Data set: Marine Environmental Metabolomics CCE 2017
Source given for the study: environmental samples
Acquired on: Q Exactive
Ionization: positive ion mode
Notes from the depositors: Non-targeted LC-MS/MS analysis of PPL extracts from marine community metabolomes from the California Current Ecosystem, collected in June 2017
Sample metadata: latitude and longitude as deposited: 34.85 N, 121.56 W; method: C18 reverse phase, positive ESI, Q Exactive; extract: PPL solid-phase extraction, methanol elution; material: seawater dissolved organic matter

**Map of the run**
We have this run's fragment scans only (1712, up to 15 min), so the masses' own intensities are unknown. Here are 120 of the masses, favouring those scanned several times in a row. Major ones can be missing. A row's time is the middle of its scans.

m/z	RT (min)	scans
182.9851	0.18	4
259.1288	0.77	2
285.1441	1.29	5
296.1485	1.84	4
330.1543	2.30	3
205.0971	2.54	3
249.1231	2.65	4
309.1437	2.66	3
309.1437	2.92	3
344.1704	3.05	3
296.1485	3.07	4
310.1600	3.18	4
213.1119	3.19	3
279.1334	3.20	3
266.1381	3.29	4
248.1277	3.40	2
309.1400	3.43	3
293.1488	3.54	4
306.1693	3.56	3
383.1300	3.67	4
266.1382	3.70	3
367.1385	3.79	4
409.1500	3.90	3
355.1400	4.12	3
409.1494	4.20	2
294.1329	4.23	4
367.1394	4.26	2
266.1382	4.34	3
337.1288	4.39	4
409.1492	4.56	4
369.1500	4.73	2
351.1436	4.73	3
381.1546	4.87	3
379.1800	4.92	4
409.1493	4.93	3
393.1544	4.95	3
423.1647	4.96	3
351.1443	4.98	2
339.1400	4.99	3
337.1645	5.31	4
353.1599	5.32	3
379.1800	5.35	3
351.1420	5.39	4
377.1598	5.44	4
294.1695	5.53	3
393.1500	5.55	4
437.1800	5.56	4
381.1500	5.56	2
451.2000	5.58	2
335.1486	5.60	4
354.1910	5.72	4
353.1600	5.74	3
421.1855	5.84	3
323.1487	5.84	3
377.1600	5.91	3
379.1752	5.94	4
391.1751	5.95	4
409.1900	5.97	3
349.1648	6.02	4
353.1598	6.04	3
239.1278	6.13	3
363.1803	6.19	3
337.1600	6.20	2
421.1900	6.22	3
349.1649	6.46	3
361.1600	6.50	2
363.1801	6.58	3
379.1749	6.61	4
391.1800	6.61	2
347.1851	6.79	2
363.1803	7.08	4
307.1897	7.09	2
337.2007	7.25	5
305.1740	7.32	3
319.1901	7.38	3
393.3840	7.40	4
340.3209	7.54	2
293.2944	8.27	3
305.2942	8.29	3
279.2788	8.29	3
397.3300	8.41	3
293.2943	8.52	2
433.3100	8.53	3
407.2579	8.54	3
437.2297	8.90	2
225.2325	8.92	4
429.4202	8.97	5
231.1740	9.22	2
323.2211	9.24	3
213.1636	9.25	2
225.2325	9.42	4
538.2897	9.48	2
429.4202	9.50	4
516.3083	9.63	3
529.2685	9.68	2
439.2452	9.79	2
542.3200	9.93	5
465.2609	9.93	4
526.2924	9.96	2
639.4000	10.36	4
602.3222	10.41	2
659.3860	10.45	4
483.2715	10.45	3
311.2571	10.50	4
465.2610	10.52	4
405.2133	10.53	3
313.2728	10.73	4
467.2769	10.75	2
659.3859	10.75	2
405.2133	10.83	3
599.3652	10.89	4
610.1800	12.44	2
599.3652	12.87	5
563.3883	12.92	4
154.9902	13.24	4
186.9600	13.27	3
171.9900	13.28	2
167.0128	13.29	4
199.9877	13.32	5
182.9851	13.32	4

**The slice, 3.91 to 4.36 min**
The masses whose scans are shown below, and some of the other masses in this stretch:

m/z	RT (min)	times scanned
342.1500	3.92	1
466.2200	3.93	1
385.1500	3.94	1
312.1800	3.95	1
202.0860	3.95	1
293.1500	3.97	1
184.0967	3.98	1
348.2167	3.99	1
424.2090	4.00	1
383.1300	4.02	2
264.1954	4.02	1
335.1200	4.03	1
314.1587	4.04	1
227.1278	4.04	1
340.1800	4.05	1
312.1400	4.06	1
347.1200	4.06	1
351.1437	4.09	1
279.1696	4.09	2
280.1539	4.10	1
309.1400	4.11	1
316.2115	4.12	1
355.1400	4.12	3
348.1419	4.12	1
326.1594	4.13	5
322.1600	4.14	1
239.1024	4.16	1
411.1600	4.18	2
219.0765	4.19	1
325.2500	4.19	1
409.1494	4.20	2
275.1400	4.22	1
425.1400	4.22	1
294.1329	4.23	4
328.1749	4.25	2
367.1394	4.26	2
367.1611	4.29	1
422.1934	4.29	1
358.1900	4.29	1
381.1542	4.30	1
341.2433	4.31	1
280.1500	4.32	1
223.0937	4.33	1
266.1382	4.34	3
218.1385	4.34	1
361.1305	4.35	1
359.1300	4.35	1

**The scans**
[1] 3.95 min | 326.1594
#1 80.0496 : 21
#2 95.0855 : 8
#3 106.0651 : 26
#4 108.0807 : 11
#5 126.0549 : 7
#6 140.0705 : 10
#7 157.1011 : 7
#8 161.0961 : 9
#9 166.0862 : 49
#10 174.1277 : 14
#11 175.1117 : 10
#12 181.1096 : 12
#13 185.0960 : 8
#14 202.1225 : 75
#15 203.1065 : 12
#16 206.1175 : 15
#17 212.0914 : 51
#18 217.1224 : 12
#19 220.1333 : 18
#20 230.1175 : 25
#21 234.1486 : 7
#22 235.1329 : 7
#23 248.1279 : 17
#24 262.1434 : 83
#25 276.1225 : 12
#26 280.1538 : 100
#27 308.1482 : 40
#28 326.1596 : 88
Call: Likely formula C16H23NO6 ([M+H]+, ion C16H24NO6+). Estimated probability 0.91. Class: Carboxylic acids and derivatives.
Fragment ions:
- m/z 80.0496 C5H6N+
- m/z 95.0855 C7H11+
- m/z 106.0651 C7H8N+
- m/z 108.0807 C7H10N+
- m/z 126.0549 C6H8NO2+
- m/z 140.0705 C7H10NO2+
- m/z 157.1011 C12H13+
- m/z 161.0961 C11H13O+
- m/z 166.0862 C9H12NO2+
- m/z 174.1277 C12H16N+
- m/z 175.1117 C12H15O+
- m/z 181.1096 C10H15NO2+•
- m/z 185.0960 C13H13O+
- m/z 202.1225 C13H16NO+
- m/z 203.1065 C13H15O2+
- m/z 206.1175 C12H16NO2+
- m/z 212.0914 C10H14NO4+
- m/z 217.1224 C14H17O2+
- m/z 220.1333 C13H18NO2+
- m/z 230.1175 C14H16NO2+
- m/z 234.1486 C14H20NO2+ (loss of C2H4O4)
- m/z 235.1329 C14H19O3+ (loss of C2H5NO3)
- m/z 248.1279 C14H18NO3+ (loss of C2H6O3)
- m/z 262.1434 C15H20NO3+ (loss of CH2O2 + H2O)
- m/z 276.1225 C15H18NO4+
- m/z 280.1538 C15H22NO4+ (loss of CH2O2)
- m/z 308.1482 C16H22NO5+ (loss of H2O)
- m/z 326.1596 C16H24NO6+ (precursor)

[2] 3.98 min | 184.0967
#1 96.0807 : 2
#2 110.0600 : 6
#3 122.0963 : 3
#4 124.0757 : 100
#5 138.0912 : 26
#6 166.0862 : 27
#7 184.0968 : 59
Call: Likely formula C9H13NO3 ([M+H]+, ion C9H14NO3+). Estimated probability 0.91.
Candidates for C9H13NO3 [M+H]+, with the chance of each:
- CC1(C)OC(=O)C2C(=O)NCCC21: 0.07
- O=C(O)CC12CCCN1C(=O)CC2 (in silico): 0.04
- other: 0.89
Fragment ions:
- m/z 110.0600 C6H8NO+ (loss of C3H6O2)
- m/z 124.0757 C7H10NO+ (loss of C2H4O2)
- m/z 138.0912 C8H12NO+ (loss of CH2O2)
- m/z 166.0862 C9H12NO2+ (loss of H2O)
- m/z 184.0968 C9H14NO3+ (precursor)

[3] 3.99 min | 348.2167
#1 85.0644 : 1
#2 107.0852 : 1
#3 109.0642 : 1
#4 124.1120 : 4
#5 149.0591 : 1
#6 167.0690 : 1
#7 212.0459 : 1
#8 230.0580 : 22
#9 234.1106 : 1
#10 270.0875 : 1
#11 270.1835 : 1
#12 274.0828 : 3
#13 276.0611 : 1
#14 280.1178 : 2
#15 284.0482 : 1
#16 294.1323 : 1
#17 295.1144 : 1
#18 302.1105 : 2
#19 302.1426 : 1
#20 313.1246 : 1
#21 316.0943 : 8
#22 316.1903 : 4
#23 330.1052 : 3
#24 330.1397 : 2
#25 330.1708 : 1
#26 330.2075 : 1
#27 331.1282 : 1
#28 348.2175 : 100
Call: Ion formula probably C20H30NO4+. A better scan would help confirm this.

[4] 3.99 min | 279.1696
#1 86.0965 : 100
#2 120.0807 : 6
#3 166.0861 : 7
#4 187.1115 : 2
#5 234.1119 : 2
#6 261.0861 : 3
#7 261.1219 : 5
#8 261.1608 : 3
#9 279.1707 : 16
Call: Tentatively H-Leu-Phe-OH, CC(C)CC(N)C(=O)NC(Cc1ccccc1)C(=O)O or a related isomer (C15H22N2O3, [M+H]+). Estimated probability 0.59. Class: Carboxylic acids and derivatives.
Candidates for C15H22N2O3 [M+H]+, with the chance of each:
- H-Leu-Phe-OH, CC(C)CC(N)C(=O)NC(Cc1ccccc1)C(=O)O: 0.27
- H-Ile-Phe, CCC(C)C(N)C(=O)NC(Cc1ccccc1)C(=O)O: 0.07
- other: 0.66
Fragment ions:
- m/z 86.0965 C5H12N+
- m/z 120.0807 C8H10N+
- m/z 166.0861 C9H12NO2+
- m/z 279.1707 C15H23N2O3+ (precursor)

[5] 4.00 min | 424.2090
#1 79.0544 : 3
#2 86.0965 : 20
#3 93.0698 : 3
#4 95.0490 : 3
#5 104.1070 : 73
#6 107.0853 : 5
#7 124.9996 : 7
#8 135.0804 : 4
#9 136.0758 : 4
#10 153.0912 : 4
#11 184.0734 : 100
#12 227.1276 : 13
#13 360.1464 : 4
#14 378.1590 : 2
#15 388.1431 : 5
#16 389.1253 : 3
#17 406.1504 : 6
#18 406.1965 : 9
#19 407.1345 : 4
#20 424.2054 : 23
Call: Likely formula C18H34NO8P ([M+H]+, ion C18H35NO8P+). Estimated probability 0.89. Class: Glycerophospholipids.
Fragment ions:
- m/z 86.0965 C5H12N+
- m/z 104.1070 C5H14NO+
- m/z 107.0853 C8H11+
- m/z 124.9996 C2H6O4P+
- m/z 136.0758 C8H10NO+
- m/z 153.0912 C9H13O2+
- m/z 184.0734 C5H15NO4P+
- m/z 227.1276 C12H19O4+
- m/z 424.2054 C18H35NO8P+ (precursor)

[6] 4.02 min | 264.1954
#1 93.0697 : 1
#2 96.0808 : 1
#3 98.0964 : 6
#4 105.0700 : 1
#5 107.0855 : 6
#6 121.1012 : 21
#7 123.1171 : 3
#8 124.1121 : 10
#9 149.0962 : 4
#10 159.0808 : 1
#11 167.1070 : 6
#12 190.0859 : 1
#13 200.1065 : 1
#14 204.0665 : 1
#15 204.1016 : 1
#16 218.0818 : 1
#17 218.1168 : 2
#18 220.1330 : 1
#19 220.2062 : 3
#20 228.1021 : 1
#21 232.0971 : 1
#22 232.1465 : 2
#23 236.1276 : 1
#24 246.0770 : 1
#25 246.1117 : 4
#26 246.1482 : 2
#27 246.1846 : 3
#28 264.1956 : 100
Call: Composition C16H26NO2+; not identified further. Estimated probability 1.00.
Fragment ions:
- m/z 98.0964 C6H12N+
- m/z 105.0700 C8H9+
- m/z 107.0855 C8H11+
- m/z 121.1012 C9H13+
- m/z 123.1171 C9H15+
- m/z 124.1121 C8H14N+
- m/z 149.0962 C10H13O+
- m/z 167.1070 C10H15O2+ (loss of C6H11N)
- m/z 220.2062 C15H26N+ (loss of CO2)
- m/z 246.1846 C16H24NO+ (loss of H2O)
- m/z 264.1956 C16H26NO2+ (precursor)

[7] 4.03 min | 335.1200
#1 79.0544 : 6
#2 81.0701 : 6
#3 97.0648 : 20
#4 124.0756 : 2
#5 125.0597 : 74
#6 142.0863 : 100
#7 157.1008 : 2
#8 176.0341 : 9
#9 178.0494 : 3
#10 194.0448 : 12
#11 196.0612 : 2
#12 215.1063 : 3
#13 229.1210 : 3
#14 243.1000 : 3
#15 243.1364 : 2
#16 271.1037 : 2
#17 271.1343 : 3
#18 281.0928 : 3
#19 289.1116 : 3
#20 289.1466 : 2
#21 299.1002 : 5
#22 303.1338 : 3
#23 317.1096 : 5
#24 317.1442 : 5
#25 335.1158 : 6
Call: Fragments with one fitting formula: 142.0863 C7H12NO2+, 125.0597 C7H9O2+, 97.0648 C6H9O+, 81.0701 C6H9+, 79.0544 C6H7+. Candidate ion formulas, none certain: C11H19N4O8+ 0.31; C17H17F2N2O3+ 0.10. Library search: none.

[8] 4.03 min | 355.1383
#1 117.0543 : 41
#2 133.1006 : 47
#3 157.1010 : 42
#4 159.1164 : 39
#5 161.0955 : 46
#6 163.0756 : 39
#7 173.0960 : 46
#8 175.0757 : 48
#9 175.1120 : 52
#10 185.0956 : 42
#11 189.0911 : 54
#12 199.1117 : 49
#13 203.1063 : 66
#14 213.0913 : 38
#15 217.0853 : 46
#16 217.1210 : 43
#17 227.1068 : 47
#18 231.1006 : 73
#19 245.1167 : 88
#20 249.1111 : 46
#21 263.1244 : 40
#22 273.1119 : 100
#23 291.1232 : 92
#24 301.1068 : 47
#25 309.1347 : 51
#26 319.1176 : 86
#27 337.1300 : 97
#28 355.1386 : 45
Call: Likely formula C17H22O8 ([M+H]+, ion C17H23O8+). Estimated probability 0.92.
Fragment ions:
- m/z 117.0543 C5H9O3+
- m/z 157.1010 C12H13+
- m/z 159.1164 C12H15+
- m/z 161.0955 C11H13O+
- m/z 163.0756 C10H11O2+
- m/z 173.0960 C12H13O+
- m/z 175.0757 C11H11O2+
- m/z 175.1120 C12H15O+
- m/z 185.0956 C13H13O+
- m/z 189.0911 C12H13O2+
- m/z 199.1117 C14H15O+
- m/z 203.1063 C13H15O2+
- m/z 213.0913 C14H13O2+
- m/z 217.0853 C13H13O3+
- m/z 227.1068 C15H15O2+
- m/z 231.1006 C14H15O3+
- m/z 245.1167 C15H17O3+
- m/z 273.1119 C16H17O4+
- m/z 291.1232 C16H19O5+ (loss of CH2O2 + H2O)
- m/z 301.1068 C17H17O5+ (loss of 3 H2O)
- m/z 319.1176 C17H19O6+ (loss of 2 H2O)
- m/z 355.1386 C17H23O8+ (precursor)

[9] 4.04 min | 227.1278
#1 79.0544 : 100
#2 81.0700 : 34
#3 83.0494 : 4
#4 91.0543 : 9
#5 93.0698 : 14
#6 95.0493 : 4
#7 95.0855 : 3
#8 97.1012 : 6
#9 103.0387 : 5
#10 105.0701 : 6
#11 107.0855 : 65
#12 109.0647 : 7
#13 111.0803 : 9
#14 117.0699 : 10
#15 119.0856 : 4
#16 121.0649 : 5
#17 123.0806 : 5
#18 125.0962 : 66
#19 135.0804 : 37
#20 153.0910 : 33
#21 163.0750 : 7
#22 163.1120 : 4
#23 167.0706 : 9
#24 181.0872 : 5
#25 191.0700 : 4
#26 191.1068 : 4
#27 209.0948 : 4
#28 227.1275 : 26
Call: Composition C12H19O4+; not identified further. Estimated probability 1.00.
Fragment ions:
- m/z 79.0544 C6H7+
- m/z 81.0700 C6H9+
- m/z 83.0494 C5H7O+
- m/z 91.0543 C7H7+
- m/z 93.0698 C7H9+
- m/z 97.1012 C7H13+
- m/z 103.0387 C4H7O3+
- m/z 105.0701 C8H9+
- m/z 107.0855 C8H11+
- m/z 109.0647 C7H9O+
- m/z 111.0803 C7H11O+
- m/z 117.0699 C9H9+
- m/z 121.0649 C8H9O+
- m/z 123.0806 C8H11O+
- m/z 125.0962 C8H13O+
- m/z 135.0804 C9H11O+ (loss of C3H8O3)
- m/z 153.0910 C9H13O2+ (loss of C3H6O2)
- m/z 163.0750 C10H11O2+
- m/z 167.0706 C9H11O3+ (loss of C3H8O)
- m/z 191.1068 C12H15O2+ (loss of 2 H2O)
- m/z 227.1275 C12H19O4+ (precursor)

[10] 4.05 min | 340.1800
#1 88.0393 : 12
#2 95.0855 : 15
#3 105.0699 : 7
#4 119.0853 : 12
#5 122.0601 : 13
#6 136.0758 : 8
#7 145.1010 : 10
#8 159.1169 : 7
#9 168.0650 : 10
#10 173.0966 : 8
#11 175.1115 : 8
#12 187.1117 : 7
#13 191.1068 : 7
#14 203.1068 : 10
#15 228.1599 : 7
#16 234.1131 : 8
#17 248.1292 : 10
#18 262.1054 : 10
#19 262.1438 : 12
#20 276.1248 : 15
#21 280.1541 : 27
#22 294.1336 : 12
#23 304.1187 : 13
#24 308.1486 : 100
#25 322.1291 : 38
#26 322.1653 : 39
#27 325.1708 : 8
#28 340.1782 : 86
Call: Fragments with one fitting formula: 159.1169 C12H15+, 136.0758 C8H10NO+, 122.0601 C7H8NO+, 119.0853 C9H11+, 105.0699 C8H9+, 95.0855 C7H11+, 88.0393 C3H6NO2+. No confident formula. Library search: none.

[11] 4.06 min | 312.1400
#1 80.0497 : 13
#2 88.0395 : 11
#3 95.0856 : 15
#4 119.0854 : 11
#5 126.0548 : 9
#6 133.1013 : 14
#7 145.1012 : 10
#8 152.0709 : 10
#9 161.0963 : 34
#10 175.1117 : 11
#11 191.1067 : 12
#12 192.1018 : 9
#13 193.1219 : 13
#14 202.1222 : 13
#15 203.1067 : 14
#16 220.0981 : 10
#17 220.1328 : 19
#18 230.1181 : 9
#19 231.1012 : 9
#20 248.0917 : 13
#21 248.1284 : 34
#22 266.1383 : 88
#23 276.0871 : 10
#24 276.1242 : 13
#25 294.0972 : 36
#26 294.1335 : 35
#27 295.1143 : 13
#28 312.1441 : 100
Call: Precursor loses NH3 to 295.1143. Fragments with one fitting formula: 126.0548 C6H8NO2+, 119.0854 C9H11+, 95.0856 C7H11+, 88.0395 C3H6NO2+, 80.0497 C5H6N+. No confident formula. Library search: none.

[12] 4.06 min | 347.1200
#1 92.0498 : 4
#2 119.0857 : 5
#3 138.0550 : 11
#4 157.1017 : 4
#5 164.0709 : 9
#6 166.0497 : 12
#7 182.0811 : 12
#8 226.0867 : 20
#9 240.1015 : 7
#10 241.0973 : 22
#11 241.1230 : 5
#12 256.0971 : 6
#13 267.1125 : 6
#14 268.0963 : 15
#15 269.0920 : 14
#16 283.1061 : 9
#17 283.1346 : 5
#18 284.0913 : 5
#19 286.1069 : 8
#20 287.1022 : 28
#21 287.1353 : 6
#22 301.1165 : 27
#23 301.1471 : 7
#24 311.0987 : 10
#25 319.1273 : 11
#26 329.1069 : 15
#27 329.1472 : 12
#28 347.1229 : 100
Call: Likely calcium adduct ion: CaC17H24N2OCl+. Estimated probability 0.57.

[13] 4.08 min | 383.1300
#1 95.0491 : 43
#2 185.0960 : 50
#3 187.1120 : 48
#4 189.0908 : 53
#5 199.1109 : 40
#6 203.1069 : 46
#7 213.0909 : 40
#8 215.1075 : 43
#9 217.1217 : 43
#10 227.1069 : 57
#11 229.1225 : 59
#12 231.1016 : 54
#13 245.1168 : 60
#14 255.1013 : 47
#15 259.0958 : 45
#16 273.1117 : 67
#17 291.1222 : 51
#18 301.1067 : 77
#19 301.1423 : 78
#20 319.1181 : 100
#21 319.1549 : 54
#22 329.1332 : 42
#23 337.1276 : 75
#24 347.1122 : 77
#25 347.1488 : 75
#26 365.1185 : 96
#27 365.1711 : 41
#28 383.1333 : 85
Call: Likely calcium adduct ion: CaC18H28O4Cl+. Estimated probability 0.72.

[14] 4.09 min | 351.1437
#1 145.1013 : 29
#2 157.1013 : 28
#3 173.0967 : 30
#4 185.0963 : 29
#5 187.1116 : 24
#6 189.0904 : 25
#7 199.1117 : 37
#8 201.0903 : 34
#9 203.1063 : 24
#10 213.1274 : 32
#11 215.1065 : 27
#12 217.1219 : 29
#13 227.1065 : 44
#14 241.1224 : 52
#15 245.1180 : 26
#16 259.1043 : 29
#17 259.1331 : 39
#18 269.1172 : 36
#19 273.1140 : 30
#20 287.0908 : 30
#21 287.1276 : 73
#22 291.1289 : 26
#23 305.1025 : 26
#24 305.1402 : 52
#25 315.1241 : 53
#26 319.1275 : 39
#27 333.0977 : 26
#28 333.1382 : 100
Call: Precursor loses 2 H2O to 315.1241, C2H6O to 305.1025, CH2O2 + H2O to 287.1276, C6H10O5 to 189.0904. Fragments with one fitting formula: 157.1013 C12H13+. No confident formula. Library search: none.

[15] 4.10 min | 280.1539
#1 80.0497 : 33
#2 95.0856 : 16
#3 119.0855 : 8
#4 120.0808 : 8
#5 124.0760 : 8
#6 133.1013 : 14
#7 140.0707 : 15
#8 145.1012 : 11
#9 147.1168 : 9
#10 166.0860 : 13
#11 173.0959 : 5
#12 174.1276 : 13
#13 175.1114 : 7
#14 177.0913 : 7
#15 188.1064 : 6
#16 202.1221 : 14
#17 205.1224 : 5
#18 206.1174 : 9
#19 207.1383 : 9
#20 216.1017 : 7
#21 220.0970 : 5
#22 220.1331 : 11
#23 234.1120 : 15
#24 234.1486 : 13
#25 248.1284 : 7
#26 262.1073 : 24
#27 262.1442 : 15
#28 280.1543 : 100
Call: Composition C15H22NO4+; not identified further. Estimated probability 0.98.
Fragment ions:
- m/z 80.0497 C5H6N+
- m/z 95.0856 C7H11+
- m/z 119.0855 C9H11+
- m/z 120.0808 C8H10N+
- m/z 124.0760 C7H10NO+
- m/z 140.0707 C7H10NO2+
- m/z 147.1168 C11H15+
- m/z 166.0860 C9H12NO2+
- m/z 173.0959 C12H13O+
- m/z 174.1276 C12H16N+
- m/z 175.1114 C12H15O+
- m/z 177.0913 C11H13O2+
- m/z 188.1064 C12H14NO+ (loss of C3H8O3)
- m/z 202.1221 C13H16NO+ (loss of C2H6O3)
- m/z 205.1224 C13H17O2+ (loss of C2H5NO2)
- m/z 206.1174 C12H16NO2+ (loss of C3H6O2)
- m/z 207.1383 C13H19O2+ (loss of C2H3NO2)
- m/z 216.1017 C13H14NO2+
- m/z 220.0970 C12H14NO3+ (loss of C3H8O)
- m/z 220.1331 C13H18NO2+ (loss of C2H4O2)
- m/z 234.1120 C13H16NO3+ (loss of C2H6O)
- m/z 234.1486 C14H20NO2+ (loss of CH2O2)
- m/z 248.1284 C14H18NO3+ (loss of CH4O)
- m/z 262.1442 C15H20NO3+ (loss of H2O)
- m/z 280.1543 C15H22NO4+ (precursor)

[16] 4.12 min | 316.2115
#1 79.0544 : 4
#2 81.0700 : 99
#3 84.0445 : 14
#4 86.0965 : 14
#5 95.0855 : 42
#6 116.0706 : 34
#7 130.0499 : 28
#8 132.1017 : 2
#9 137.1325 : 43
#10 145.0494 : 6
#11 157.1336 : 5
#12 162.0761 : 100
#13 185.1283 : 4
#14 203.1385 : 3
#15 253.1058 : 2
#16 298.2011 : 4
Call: Likely formula C16H29NO5 ([M+H]+, ion C16H30NO5+). Estimated probability 0.89.
Fragment ions:
- m/z 79.0544 C6H7+
- m/z 81.0700 C6H9+
- m/z 84.0445 C4H6NO+
- m/z 86.0965 C5H12N+
- m/z 95.0855 C7H11+
- m/z 116.0706 C5H10NO2+
- m/z 130.0499 C5H8NO3+
- m/z 137.1325 C10H17+
- m/z 145.0494 C6H9O4+
- m/z 162.0761 C6H12NO4+
- m/z 298.2011 C16H28NO4+ (loss of H2O)

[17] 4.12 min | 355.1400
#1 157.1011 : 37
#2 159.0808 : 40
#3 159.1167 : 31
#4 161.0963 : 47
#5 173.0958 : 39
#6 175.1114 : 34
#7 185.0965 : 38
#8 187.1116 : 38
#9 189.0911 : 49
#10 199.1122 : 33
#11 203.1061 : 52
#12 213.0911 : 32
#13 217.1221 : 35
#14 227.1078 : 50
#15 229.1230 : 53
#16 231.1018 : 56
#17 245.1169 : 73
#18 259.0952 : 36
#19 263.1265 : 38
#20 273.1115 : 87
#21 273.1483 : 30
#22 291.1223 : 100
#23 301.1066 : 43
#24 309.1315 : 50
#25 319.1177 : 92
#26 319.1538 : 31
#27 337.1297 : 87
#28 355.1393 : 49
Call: Likely formula C17H22O8 ([M+H]+, ion C17H23O8+). Estimated probability 0.95.
Fragment ions:
- m/z 157.1011 C12H13+
- m/z 159.0808 C11H11O+
- m/z 159.1167 C12H15+
- m/z 161.0963 C11H13O+
- m/z 173.0958 C12H13O+
- m/z 175.1114 C12H15O+
- m/z 185.0965 C13H13O+
- m/z 187.1116 C13H15O+
- m/z 189.0911 C12H13O2+
- m/z 199.1122 C14H15O+
- m/z 203.1061 C13H15O2+
- m/z 213.0911 C14H13O2+
- m/z 217.1221 C14H17O2+
- m/z 229.1230 C15H17O2+
- m/z 231.1018 C14H15O3+
- m/z 245.1169 C15H17O3+
- m/z 273.1115 C16H17O4+
- m/z 291.1223 C16H19O5+ (loss of CH2O2 + H2O)
- m/z 301.1066 C17H17O5+ (loss of 3 H2O)
- m/z 319.1177 C17H19O6+ (loss of 2 H2O)
- m/z 355.1393 C17H23O8+ (precursor)

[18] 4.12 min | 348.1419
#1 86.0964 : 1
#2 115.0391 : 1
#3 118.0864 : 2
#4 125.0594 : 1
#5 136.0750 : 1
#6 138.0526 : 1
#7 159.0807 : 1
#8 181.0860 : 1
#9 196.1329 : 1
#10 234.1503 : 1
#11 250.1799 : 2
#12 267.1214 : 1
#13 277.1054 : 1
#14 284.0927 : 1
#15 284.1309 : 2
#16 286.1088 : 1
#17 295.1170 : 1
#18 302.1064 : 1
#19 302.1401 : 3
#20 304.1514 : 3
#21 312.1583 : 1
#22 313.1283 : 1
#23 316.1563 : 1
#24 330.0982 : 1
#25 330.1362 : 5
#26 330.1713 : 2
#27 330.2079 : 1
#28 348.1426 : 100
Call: Ion formula probably C16H23NNaO6+. Another ion of the same compound would help confirm this.

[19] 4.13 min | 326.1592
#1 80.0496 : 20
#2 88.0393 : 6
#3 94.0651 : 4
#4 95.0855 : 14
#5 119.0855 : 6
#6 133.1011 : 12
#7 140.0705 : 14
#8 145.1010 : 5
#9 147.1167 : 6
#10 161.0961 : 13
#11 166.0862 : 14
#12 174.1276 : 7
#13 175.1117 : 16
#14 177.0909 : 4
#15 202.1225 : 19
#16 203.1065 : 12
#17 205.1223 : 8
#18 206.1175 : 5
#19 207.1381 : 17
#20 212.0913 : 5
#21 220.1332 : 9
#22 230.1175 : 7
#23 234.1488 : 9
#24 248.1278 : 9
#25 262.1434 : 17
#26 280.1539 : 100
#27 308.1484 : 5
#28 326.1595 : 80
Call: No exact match. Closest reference: 3-Pyrrolidineacetic acid, 2-carboxy-4-[(1Z,3E,5R)-5-carboxy-1-methyl-1,3-hexadien-1-yl]-, (2S,3S,4S)-, CC(=CC=CC(C)C(=O)O)C1CNC(C(=O)O)C1CC(=O)O ([M+H]+ 312.1442), shifted by +14.0157 (+CH2). So [M+H]+ of C16H23NO6. Suggests one more CH2 (methylated form or homolog).
Fragment ions:
- m/z 80.0496 C5H6N+
- m/z 88.0393 C3H6NO2+
- m/z 94.0651 C6H8N+
- m/z 95.0855 C7H11+
- m/z 119.0855 C9H11+
- m/z 140.0705 C7H10NO2+
- m/z 147.1167 C11H15+
- m/z 161.0961 C11H13O+
- m/z 166.0862 C9H12NO2+
- m/z 174.1276 C12H16N+
- m/z 175.1117 C12H15O+
- m/z 177.0909 C11H13O2+
- m/z 202.1225 C13H16NO+
- m/z 203.1065 C13H15O2+
- m/z 205.1223 C13H17O2+
- m/z 206.1175 C12H16NO2+
- m/z 207.1381 C13H19O2+
- m/z 212.0913 C10H14NO4+
- m/z 220.1332 C13H18NO2+
- m/z 230.1175 C14H16NO2+
- m/z 234.1488 C14H20NO2+ (loss of C2H4O4)
- m/z 248.1278 C14H18NO3+ (loss of C2H6O3)
- m/z 262.1434 C15H20NO3+ (loss of CH2O2 + H2O)
- m/z 280.1539 C15H22NO4+ (loss of CH2O2)
- m/z 308.1484 C16H22NO5+ (loss of H2O)
- m/z 326.1595 C16H24NO6+ (precursor)

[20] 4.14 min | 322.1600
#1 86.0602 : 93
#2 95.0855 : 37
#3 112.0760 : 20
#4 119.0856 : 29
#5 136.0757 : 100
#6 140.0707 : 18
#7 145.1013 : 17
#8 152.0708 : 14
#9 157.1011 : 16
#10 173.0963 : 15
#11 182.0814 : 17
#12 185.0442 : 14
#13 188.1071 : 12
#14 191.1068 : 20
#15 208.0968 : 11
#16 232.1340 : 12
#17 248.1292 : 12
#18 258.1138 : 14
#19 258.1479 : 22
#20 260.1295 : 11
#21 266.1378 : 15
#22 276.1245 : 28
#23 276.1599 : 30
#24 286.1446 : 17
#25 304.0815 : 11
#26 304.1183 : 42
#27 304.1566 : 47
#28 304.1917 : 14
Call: Fragments with one fitting formula: 157.1011 C12H13+, 152.0708 C8H10NO2+, 140.0707 C7H10NO2+, 136.0757 C8H10NO+, 119.0856 C9H11+, 112.0760 C6H10NO+, 95.0855 C7H11+, 86.0602 C4H8NO+. Commonly read as 136.0757 (tyrosine immonium), though other structures fit. No confident formula. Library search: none.

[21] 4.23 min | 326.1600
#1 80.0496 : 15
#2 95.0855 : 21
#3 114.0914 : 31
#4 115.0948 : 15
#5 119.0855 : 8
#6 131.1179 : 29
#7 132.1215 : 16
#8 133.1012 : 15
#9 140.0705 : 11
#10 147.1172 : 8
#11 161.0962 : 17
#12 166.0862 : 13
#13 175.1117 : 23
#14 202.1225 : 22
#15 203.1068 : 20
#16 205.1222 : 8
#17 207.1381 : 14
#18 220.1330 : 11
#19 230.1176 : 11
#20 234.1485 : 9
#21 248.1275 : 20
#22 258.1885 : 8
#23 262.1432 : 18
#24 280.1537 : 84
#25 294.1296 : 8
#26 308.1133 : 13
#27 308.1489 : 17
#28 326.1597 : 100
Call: Likely formula C16H23NO6 ([M+H]+, ion C16H24NO6+). Estimated probability 0.92. Class: Carboxylic acids and derivatives.
Fragment ions:
- m/z 80.0496 C5H6N+
- m/z 95.0855 C7H11+
- m/z 114.0914 C6H12NO+
- m/z 119.0855 C9H11+
- m/z 140.0705 C7H10NO2+
- m/z 147.1172 C11H15+
- m/z 161.0962 C11H13O+
- m/z 166.0862 C9H12NO2+
- m/z 175.1117 C12H15O+
- m/z 202.1225 C13H16NO+
- m/z 203.1068 C13H15O2+
- m/z 205.1222 C13H17O2+
- m/z 207.1381 C13H19O2+
- m/z 220.1330 C13H18NO2+
- m/z 230.1176 C14H16NO2+
- m/z 234.1485 C14H20NO2+ (loss of C2H4O4)
- m/z 248.1275 C14H18NO3+ (loss of C2H6O3)
- m/z 262.1432 C15H20NO3+ (loss of CH2O2 + H2O)
- m/z 280.1537 C15H22NO4+ (loss of CH2O2)
- m/z 308.1489 C16H22NO5+ (loss of H2O)
- m/z 326.1597 C16H24NO6+ (precursor)

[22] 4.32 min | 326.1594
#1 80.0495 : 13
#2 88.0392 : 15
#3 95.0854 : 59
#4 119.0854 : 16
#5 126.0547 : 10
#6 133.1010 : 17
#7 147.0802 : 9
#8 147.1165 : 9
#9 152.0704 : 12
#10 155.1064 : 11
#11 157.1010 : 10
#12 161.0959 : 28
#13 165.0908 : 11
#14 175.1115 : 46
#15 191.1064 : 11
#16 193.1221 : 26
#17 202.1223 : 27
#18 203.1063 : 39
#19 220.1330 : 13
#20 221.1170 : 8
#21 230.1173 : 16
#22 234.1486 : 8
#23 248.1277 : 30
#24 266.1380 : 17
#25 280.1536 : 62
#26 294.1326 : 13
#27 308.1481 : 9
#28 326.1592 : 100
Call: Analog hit: 3-Pyrrolidineacetic acid, 2-carboxy-4-[(1Z,3E,5R)-5-carboxy-1-methyl-1,3-hexadien-1-yl]-, (2S,3S,4S)- | CC(=CC=CC(C)C(=O)O)C1CNC(C(=O)O)C1CC(=O)O | [M+H]+ | delta +14.0157 | +CH2. So [M+H]+ of C16H23NO6. Suggests one more CH2 (methylated form or homolog). Treat the relationship as a lead only.
Fragment ions:
- m/z 80.0495 C5H6N+
- m/z 88.0392 C3H6NO2+
- m/z 95.0854 C7H11+
- m/z 119.0854 C9H11+
- m/z 126.0547 C6H8NO2+
- m/z 147.0802 C10H11O+
- m/z 147.1165 C11H15+
- m/z 152.0704 C8H10NO2+
- m/z 155.1064 C9H15O2+
- m/z 157.1010 C12H13+
- m/z 161.0959 C11H13O+
- m/z 165.0908 C10H13O2+
- m/z 175.1115 C12H15O+
- m/z 191.1064 C12H15O2+
- m/z 193.1221 C12H17O2+
- m/z 202.1223 C13H16NO+
- m/z 203.1063 C13H15O2+
- m/z 220.1330 C13H18NO2+
- m/z 221.1170 C13H17O3+
- m/z 230.1173 C14H16NO2+
- m/z 234.1486 C14H20NO2+ (loss of C2H4O4)
- m/z 248.1277 C14H18NO3+ (loss of C2H6O3)
- m/z 266.1380 C14H20NO4+ (loss of C2H4O2)
- m/z 280.1536 C15H22NO4+ (loss of CH2O2)
- m/z 294.1326 C15H20NO5+ (loss of CH4O)
- m/z 308.1481 C16H22NO5+ (loss of H2O)
- m/z 326.1592 C16H24NO6+ (precursor)

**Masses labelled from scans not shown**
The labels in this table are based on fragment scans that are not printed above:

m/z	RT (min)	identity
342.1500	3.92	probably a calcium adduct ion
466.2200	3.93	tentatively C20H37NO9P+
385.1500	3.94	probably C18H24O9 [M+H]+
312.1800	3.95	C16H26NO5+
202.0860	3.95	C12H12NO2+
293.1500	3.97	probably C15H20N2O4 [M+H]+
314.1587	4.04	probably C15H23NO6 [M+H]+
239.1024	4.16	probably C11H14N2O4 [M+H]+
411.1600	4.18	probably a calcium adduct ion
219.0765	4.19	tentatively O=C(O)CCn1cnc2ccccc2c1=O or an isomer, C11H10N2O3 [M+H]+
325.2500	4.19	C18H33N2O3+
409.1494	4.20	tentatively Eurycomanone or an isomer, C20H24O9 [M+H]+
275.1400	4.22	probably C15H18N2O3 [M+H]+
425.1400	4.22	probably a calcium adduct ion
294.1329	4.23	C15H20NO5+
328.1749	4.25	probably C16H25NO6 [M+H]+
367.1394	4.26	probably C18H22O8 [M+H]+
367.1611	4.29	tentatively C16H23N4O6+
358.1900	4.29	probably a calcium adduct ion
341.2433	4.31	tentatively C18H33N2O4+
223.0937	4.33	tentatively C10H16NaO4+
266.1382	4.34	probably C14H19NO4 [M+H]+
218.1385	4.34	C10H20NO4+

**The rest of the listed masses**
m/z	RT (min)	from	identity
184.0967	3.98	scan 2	probably C9H13NO3 [M+H]+
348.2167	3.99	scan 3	tentatively C20H30NO4+
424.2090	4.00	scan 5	probably C18H34NO8P [M+H]+
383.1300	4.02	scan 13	probably a calcium adduct ion
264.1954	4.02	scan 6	C16H26NO2+
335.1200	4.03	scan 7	not assigned
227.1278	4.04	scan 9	C12H19O4+
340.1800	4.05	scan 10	not assigned
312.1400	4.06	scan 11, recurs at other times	not assigned (perhaps background, or a peak's tail)
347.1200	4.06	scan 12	probably a calcium adduct ion
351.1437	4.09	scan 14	not assigned
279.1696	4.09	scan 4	tentatively H-Leu-Phe-OH or an isomer, C15H22N2O3 [M+H]+
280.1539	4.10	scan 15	C15H22NO4+
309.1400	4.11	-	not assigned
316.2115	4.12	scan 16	probably C16H29NO5 [M+H]+
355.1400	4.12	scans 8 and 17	probably C17H22O8 [M+H]+
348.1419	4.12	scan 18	tentatively C16H23NNaO6+
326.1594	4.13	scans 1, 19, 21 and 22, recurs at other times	probably C16H23NO6 [M+H]+ (perhaps background, or a peak's tail)
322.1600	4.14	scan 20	not assigned
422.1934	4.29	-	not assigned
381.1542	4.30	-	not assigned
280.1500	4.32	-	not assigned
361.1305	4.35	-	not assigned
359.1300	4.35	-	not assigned